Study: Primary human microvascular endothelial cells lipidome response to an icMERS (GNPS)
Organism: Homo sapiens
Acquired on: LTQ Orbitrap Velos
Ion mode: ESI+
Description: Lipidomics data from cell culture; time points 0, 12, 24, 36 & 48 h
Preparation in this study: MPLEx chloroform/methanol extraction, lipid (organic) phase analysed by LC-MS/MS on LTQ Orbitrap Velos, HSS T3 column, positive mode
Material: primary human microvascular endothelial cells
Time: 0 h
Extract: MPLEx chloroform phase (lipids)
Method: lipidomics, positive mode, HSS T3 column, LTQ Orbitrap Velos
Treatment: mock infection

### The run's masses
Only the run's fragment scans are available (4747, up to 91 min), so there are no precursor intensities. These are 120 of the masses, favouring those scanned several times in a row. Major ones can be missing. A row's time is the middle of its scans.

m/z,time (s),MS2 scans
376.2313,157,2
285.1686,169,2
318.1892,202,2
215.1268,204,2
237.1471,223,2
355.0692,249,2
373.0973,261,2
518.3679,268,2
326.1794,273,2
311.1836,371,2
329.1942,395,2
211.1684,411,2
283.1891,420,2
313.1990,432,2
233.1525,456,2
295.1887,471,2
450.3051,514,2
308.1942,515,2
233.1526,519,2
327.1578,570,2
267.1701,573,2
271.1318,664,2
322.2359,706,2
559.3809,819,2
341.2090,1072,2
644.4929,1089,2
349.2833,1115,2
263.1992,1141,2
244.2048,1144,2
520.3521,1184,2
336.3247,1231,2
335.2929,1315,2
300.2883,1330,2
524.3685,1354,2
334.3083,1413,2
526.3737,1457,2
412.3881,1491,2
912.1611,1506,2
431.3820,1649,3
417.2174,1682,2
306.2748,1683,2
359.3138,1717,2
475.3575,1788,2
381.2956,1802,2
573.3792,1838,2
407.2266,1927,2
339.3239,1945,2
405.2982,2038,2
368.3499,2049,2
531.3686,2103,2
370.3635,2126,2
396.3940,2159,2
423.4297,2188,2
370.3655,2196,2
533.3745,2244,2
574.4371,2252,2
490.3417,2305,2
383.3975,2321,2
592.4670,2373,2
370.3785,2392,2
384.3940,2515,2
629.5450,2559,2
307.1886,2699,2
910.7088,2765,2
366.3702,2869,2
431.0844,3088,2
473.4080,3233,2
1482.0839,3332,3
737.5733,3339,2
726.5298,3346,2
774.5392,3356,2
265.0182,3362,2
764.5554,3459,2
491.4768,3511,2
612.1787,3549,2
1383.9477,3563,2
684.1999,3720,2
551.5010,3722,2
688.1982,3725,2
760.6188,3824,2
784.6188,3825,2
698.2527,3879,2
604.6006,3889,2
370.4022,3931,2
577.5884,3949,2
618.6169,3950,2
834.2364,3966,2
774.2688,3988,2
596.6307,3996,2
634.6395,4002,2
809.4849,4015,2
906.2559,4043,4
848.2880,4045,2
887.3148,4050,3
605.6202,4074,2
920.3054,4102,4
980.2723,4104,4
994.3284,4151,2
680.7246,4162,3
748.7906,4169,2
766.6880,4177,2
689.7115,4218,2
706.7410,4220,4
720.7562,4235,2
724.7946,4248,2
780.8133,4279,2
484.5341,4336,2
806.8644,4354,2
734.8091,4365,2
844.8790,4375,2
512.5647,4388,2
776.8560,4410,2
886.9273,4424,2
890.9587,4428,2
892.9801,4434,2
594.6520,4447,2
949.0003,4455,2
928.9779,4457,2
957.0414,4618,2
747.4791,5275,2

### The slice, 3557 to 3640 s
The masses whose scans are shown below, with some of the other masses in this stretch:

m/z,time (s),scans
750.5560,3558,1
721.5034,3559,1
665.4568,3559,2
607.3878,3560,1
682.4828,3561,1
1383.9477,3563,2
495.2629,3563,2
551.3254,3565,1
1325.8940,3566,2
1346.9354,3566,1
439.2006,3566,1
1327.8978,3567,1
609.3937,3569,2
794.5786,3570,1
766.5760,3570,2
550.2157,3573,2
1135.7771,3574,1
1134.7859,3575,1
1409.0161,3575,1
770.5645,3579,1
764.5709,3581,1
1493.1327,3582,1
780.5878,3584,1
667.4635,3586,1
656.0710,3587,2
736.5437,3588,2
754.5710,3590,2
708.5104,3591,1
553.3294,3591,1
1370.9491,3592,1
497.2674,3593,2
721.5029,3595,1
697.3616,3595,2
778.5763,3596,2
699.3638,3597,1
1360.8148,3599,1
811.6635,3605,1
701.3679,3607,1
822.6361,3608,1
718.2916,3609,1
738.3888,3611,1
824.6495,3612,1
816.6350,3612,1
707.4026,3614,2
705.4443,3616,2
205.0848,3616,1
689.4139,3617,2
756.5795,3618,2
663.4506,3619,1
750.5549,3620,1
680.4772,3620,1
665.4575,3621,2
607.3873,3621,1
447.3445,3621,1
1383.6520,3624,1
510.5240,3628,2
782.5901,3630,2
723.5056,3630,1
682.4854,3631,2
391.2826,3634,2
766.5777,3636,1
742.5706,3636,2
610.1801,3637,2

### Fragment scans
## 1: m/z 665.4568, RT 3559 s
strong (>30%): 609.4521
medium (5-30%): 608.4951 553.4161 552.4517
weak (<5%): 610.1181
The ion is C42H64O4P+. The selected precursor is its M+2 isotope peak.

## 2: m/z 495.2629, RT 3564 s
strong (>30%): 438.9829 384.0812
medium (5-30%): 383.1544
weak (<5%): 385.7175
The ion is C30H40O4P+. This scan alone may not settle the call. Much of the strong signal is not assigned to this ion.

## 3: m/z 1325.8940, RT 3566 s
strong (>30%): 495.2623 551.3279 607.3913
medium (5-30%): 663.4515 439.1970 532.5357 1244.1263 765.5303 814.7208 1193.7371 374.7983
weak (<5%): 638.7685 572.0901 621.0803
The ion is C84H127O8P2+. Another ion of the same compound would help confirm this. Much of the strong signal is not assigned to this ion.

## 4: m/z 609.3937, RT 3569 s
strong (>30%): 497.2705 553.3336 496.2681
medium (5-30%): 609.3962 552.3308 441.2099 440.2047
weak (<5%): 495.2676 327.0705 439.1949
Tentative composition C38H56O4P+. The selected precursor is its M+2 isotope peak.

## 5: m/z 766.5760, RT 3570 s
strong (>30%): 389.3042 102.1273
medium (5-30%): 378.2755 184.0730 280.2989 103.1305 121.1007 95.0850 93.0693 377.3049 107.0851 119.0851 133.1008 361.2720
Fragments with one fitting formula: 133.1008 C10H13+, 121.1007 C9H13+, 119.0851 C9H11+, 107.0851 C8H11+, 102.1273 C6H16N+, 95.0850 C7H11+, 93.0693 C7H9+.

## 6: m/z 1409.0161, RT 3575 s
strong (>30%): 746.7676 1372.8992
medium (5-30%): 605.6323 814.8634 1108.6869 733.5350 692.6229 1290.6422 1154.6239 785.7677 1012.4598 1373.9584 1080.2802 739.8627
Tentative composition C76H148NO17P2+. Much of the strong signal is not assigned to this ion.

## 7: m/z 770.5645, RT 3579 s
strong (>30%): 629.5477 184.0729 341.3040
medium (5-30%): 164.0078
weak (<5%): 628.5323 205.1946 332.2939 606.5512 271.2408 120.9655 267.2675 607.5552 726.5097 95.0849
The ion is C43H81NO8P+. Class: Glycerophospholipids.
Peak formulas, by exact mass: m/z 184.0729 C5H15NO4P+; m/z 341.3040 C21H41O3+; m/z 629.5477 C41H73O4+ (C2H8NO4P lost)

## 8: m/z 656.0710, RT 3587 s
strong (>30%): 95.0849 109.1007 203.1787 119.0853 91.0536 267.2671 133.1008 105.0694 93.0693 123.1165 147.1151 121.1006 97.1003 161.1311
Fragments with one fitting formula: 133.1008 C10H13+, 123.1165 C9H15+, 121.1006 C9H13+, 119.0853 C9H11+, 109.1007 C8H13+, 105.0694 C8H9+, 97.1003 C7H13+, 95.0849 C7H11+, 93.0693 C7H9+, 91.0536 C7H7+. Possible markers: 91.0536 (benzyl or tropylium).

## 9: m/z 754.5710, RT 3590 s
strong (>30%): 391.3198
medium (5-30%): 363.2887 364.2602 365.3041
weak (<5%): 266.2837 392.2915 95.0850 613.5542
The ion is C43H81NO7P+. Class: Glycerophospholipids.
Peak formulas, by exact mass: m/z 363.2887 C23H39O3+; m/z 364.2602 C18H39NO4P+; m/z 365.3041 C23H41O3+; m/z 391.3198 C25H43O3+

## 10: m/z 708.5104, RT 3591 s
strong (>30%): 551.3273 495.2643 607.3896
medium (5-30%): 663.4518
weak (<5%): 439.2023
Losses from the precursor: C2H7N to 663.4518. Formula candidates: C51H66NO+, score 0.19.

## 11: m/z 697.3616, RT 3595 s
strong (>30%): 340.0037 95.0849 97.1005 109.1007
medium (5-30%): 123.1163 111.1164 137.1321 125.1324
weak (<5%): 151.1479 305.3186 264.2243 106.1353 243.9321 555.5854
Fragments with one fitting formula: 137.1321 C10H17+, 125.1324 C9H17+, 123.1163 C9H15+, 111.1164 C8H15+, 109.1007 C8H13+, 97.1005 C7H13+, 95.0849 C7H11+.

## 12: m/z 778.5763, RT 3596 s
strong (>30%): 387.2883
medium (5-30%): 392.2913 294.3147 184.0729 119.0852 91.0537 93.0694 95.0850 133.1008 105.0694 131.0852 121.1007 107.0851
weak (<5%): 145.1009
The ion is C45H81NO7P+. Class: Glycerophospholipids.
Peak formulas, by exact mass: m/z 91.0537 C7H7+; m/z 93.0694 C7H9+; m/z 95.0850 C7H11+; m/z 105.0694 C8H9+; m/z 107.0851 C8H11+; m/z 119.0852 C9H11+; m/z 121.1007 C9H13+; m/z 131.0852 C10H11+; m/z 133.1008 C10H13+; m/z 184.0729 C5H15NO4P+; m/z 294.3147 C20H40N+; m/z 387.2883 C25H39O3+; m/z 392.2913 C20H43NO4P+

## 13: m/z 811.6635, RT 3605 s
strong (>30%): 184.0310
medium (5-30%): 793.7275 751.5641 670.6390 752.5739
Likely the lipid SM 42:3;O2 (C47H91N2O6P, [M+H]+). This scan alone may not settle the call.

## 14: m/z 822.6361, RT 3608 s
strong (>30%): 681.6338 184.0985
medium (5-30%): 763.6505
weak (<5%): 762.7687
Tentative composition C48H89NO7P+. This scan alone may not settle the call.

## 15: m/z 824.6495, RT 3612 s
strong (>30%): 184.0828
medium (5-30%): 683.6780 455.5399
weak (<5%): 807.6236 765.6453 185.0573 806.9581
The ion is C48H91NO7P+. This scan alone may not settle the call.

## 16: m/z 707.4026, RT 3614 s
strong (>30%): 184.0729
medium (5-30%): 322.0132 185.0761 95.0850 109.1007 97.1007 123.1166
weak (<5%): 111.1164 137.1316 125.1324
Fragments with one fitting formula: 123.1166 C9H15+, 109.1007 C8H13+, 97.1007 C7H13+, 95.0850 C7H11+. Formula candidates: C44H55N2O6+, score 0.13.

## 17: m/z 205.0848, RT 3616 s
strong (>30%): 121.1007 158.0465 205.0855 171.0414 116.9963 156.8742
Tentative composition C12H13O3+.

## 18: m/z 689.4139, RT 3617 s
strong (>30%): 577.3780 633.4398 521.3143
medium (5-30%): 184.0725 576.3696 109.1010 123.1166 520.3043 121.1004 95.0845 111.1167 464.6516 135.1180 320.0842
Fragments with one fitting formula: 123.1166 C9H15+, 121.1004 C9H13+, 111.1167 C8H15+, 109.1010 C8H13+, 95.0845 C7H11+.

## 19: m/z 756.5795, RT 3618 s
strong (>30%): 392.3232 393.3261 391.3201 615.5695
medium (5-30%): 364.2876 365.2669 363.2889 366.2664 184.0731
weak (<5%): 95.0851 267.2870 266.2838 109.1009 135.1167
Unknown.

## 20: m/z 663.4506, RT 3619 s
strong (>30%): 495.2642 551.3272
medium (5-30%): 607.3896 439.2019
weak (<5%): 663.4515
Likely Tris(2,4-di-tert-butylphenyl)phosphate, CC(C)(C)c1ccc(OP(=O)(Oc2ccc(C(C)(C)C)cc2C(C)(C)C)Oc2ccc(C(C)(C)C)cc2C(C)(C)C)c(C(C)(C)C)c1 or a close isomer (C42H63O4P, [M+H]+). Class: Organic phosphoric acids and derivatives.
Structure candidates for C42H63O4P [M+H]+, most likely first: Tris(2,4-di-tert-butylphenyl)phosphate, CC(C)(C)c1ccc(OP(=O)(Oc2ccc(C(C)(C)C)cc2C(C)(C)C)Oc2ccc(C(C)(C)C)cc2C(C)(C)C)c(C(C)(C)C)c1, p=0.40; tris(3,5-ditert-butylphenyl) phosphate, CC(C)(C)c1cc(OP(=O)(Oc2cc(C(C)(C)C)cc(C(C)(C)C)c2)Oc2cc(C(C)(C)C)cc(C(C)(C)C)c2)cc(C(C)(C)C)c1, p=0.04; not listed, p=0.56
Peak formulas, by exact mass: m/z 439.2019 C26H32O4P+; m/z 495.2642 C30H40O4P+ (C12H24 lost); m/z 551.3272 C34H48O4P+ (C8H16 lost); m/z 607.3896 C38H56O4P+ (C4H8 lost); m/z 663.4515 C42H64O4P+ (precursor)

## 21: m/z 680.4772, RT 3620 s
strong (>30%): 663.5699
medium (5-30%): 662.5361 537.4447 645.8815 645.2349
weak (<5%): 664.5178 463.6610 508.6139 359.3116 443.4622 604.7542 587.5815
The ion is C42H67NO4P+. Another ion of the same compound would help confirm this. Much of the strong signal is not assigned to this ion.

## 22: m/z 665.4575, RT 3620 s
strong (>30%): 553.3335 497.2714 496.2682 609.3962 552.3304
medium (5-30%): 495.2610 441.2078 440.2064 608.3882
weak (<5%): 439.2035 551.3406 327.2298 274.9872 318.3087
The ion is C42H64O4P+. The selected precursor is its M+2 isotope peak.

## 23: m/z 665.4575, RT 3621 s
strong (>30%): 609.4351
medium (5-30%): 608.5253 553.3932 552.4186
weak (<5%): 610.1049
The ion is C42H64O4P+. The selected precursor is its M+2 isotope peak.

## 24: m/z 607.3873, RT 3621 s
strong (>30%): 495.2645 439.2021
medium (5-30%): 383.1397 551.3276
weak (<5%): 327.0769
Ion C38H56O4P+, likely [M+H]+ of C38H55O4P; structure open. Class: Organic phosphoric acids and derivatives.
Structure candidates for C38H55O4P [M+H]+, most likely first: CC(C)(C)c1ccc(OP(=O)(Oc2ccc(C(C)(C)C)cc2C(C)(C)C)Oc2ccc(C(C)(C)C)cc2C(C)(C)C)cc1 (in silico), p=0.16; (2-tert-butylphenyl) bis(2,4-ditert-butylphenyl) phosphate, CC(C)(C)c1ccc(OP(=O)(Oc2ccccc2C(C)(C)C)Oc2ccc(C(C)(C)C)cc2C(C)(C)C)c(C(C)(C)C)c1, p=0.04; not listed, p=0.80
Peak formulas, by exact mass: m/z 383.1397 C22H24O4P+; m/z 439.2021 C26H32O4P+ (C12H24 lost); m/z 495.2645 C30H40O4P+ (C8H16 lost); m/z 551.3276 C34H48O4P+ (C4H8 lost)

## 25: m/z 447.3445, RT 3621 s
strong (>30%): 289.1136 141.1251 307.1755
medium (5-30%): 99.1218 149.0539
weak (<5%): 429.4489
Tentative composition C28H47O4+. Much of the strong signal is not assigned to this ion.

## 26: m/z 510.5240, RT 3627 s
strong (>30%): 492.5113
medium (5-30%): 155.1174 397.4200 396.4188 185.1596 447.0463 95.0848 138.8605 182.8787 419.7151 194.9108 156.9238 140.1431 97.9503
Tentative composition C33H68NO2+. This scan alone may not settle the call.
Peak formulas, by exact mass: m/z 95.0848 C7H11+; m/z 140.1431 C9H18N+; m/z 396.4188 C26H54NO+ (C7H14O lost); m/z 492.5113 C33H66NO+ (H2O lost)

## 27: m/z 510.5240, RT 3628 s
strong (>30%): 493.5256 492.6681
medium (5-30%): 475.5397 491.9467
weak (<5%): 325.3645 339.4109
Tentative composition C33H68NO2+. This scan alone may not settle the call.

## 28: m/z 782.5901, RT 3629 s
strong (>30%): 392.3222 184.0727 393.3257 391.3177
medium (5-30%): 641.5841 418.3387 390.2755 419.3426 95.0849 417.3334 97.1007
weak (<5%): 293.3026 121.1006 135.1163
Fragments with one fitting formula: 97.1007 C7H13+, 95.0849 C7H11+.

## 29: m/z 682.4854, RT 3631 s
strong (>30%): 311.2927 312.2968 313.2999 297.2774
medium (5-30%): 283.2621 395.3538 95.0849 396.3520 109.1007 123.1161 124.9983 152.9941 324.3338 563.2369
Fragments with one fitting formula: 123.1161 C9H15+, 109.1007 C8H13+, 95.0849 C7H11+.

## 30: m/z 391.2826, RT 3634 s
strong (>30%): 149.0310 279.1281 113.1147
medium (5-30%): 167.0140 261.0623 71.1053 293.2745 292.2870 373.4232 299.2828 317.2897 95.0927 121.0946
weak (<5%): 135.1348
The ion is C24H39O4+. This scan alone may not settle the call.

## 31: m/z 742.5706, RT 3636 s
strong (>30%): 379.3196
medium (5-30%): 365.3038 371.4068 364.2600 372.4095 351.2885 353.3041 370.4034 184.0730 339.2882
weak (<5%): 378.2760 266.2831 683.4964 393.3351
Ion C42H81NO7P+, likely [M+H]+ of C42H80NO7P; structure open. Class: Glycerophospholipids.
Peak formulas, by exact mass: m/z 184.0730 C5H15NO4P+; m/z 266.2831 C18H36N+; m/z 339.2882 C21H39O3+; m/z 351.2885 C22H39O3+; m/z 353.3041 C22H41O3+; m/z 364.2600 C18H39NO4P+; m/z 365.3038 C23H41O3+; m/z 370.4034 C24H52NO+; m/z 379.3196 C24H43O3+

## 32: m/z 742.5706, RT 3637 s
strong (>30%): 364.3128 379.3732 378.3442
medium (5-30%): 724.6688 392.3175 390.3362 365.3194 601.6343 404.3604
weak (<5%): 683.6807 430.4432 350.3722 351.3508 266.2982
Ion C42H81NO7P+, likely [M+H]+ of C42H80NO7P; structure open. Class: Glycerophospholipids. This scan alone may not settle the call.
Peak formulas, by exact mass: m/z 365.3194 C27H41+; m/z 390.3362 C25H44NO2+

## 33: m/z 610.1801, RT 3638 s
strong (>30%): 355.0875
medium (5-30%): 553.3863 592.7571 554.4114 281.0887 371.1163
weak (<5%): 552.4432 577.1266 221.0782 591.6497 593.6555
Reads as siloxane background ion. This scan alone may not settle the call.

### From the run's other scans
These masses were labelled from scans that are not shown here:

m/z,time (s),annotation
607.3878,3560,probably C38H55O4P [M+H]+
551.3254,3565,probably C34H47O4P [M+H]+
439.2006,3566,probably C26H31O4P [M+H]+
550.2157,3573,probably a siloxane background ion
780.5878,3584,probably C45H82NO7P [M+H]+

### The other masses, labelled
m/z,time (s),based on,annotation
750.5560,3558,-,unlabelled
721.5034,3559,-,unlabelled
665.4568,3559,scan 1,perhaps an isotope peak of C42H64O4P+
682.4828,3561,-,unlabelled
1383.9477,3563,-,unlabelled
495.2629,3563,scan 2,probably C30H40O4P+ (the spectrum may be mixed)
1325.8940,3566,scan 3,probably C84H127O8P2+ (the spectrum may be mixed)
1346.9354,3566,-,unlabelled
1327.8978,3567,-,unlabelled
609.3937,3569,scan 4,perhaps an isotope peak of C38H56O4P+
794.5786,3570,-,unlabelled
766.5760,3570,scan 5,unlabelled
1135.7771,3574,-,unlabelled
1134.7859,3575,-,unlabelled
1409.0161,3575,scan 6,tentatively C76H148NO17P2+ (the spectrum may be mixed)
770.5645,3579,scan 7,C43H81NO8P+
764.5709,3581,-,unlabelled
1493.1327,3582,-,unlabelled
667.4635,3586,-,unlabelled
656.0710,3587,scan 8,unlabelled
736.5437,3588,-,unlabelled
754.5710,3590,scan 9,C43H81NO7P+
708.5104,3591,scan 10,unlabelled
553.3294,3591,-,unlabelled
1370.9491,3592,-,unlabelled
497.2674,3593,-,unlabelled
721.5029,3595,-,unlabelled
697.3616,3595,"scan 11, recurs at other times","unlabelled (perhaps background, or a peak's tail)"
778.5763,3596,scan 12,C45H81NO7P+
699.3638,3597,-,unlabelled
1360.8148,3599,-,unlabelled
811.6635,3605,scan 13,"likely SM 42:3;O2, C47H91N2O6P [M+H]+"
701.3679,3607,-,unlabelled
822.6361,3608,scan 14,tentatively C48H89NO7P+
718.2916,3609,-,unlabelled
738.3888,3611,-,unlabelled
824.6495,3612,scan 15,probably C48H91NO7P+
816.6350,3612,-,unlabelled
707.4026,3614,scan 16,unlabelled
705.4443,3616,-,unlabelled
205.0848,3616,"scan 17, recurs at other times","tentatively C12H13O3+ (perhaps background, or a peak's tail)"
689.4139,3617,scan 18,unlabelled
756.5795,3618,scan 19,unlabelled
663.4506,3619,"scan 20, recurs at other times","likely Tris(2,4-di-tert-butylphenyl)phosphate or an isomer, C42H63O4P [M+H]+, usually a lab contaminant (perhaps background, or a peak's tail)"
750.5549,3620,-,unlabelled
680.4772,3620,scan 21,probably C42H67NO4P+ (the spectrum may be mixed)
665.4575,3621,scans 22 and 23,perhaps an isotope peak of C42H64O4P+
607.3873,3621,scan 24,probably C38H55O4P [M+H]+
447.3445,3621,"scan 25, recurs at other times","tentatively C28H47O4+ (the spectrum may be mixed) (perhaps background, or a peak's tail)"
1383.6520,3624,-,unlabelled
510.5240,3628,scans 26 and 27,tentatively C33H68NO2+
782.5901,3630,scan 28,unlabelled
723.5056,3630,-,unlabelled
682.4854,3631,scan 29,unlabelled
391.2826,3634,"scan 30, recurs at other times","probably C24H39O4+ (perhaps background, or a peak's tail)"
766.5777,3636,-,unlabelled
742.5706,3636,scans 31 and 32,probably C42H80NO7P [M+H]+
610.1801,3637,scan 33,probably a siloxane background ion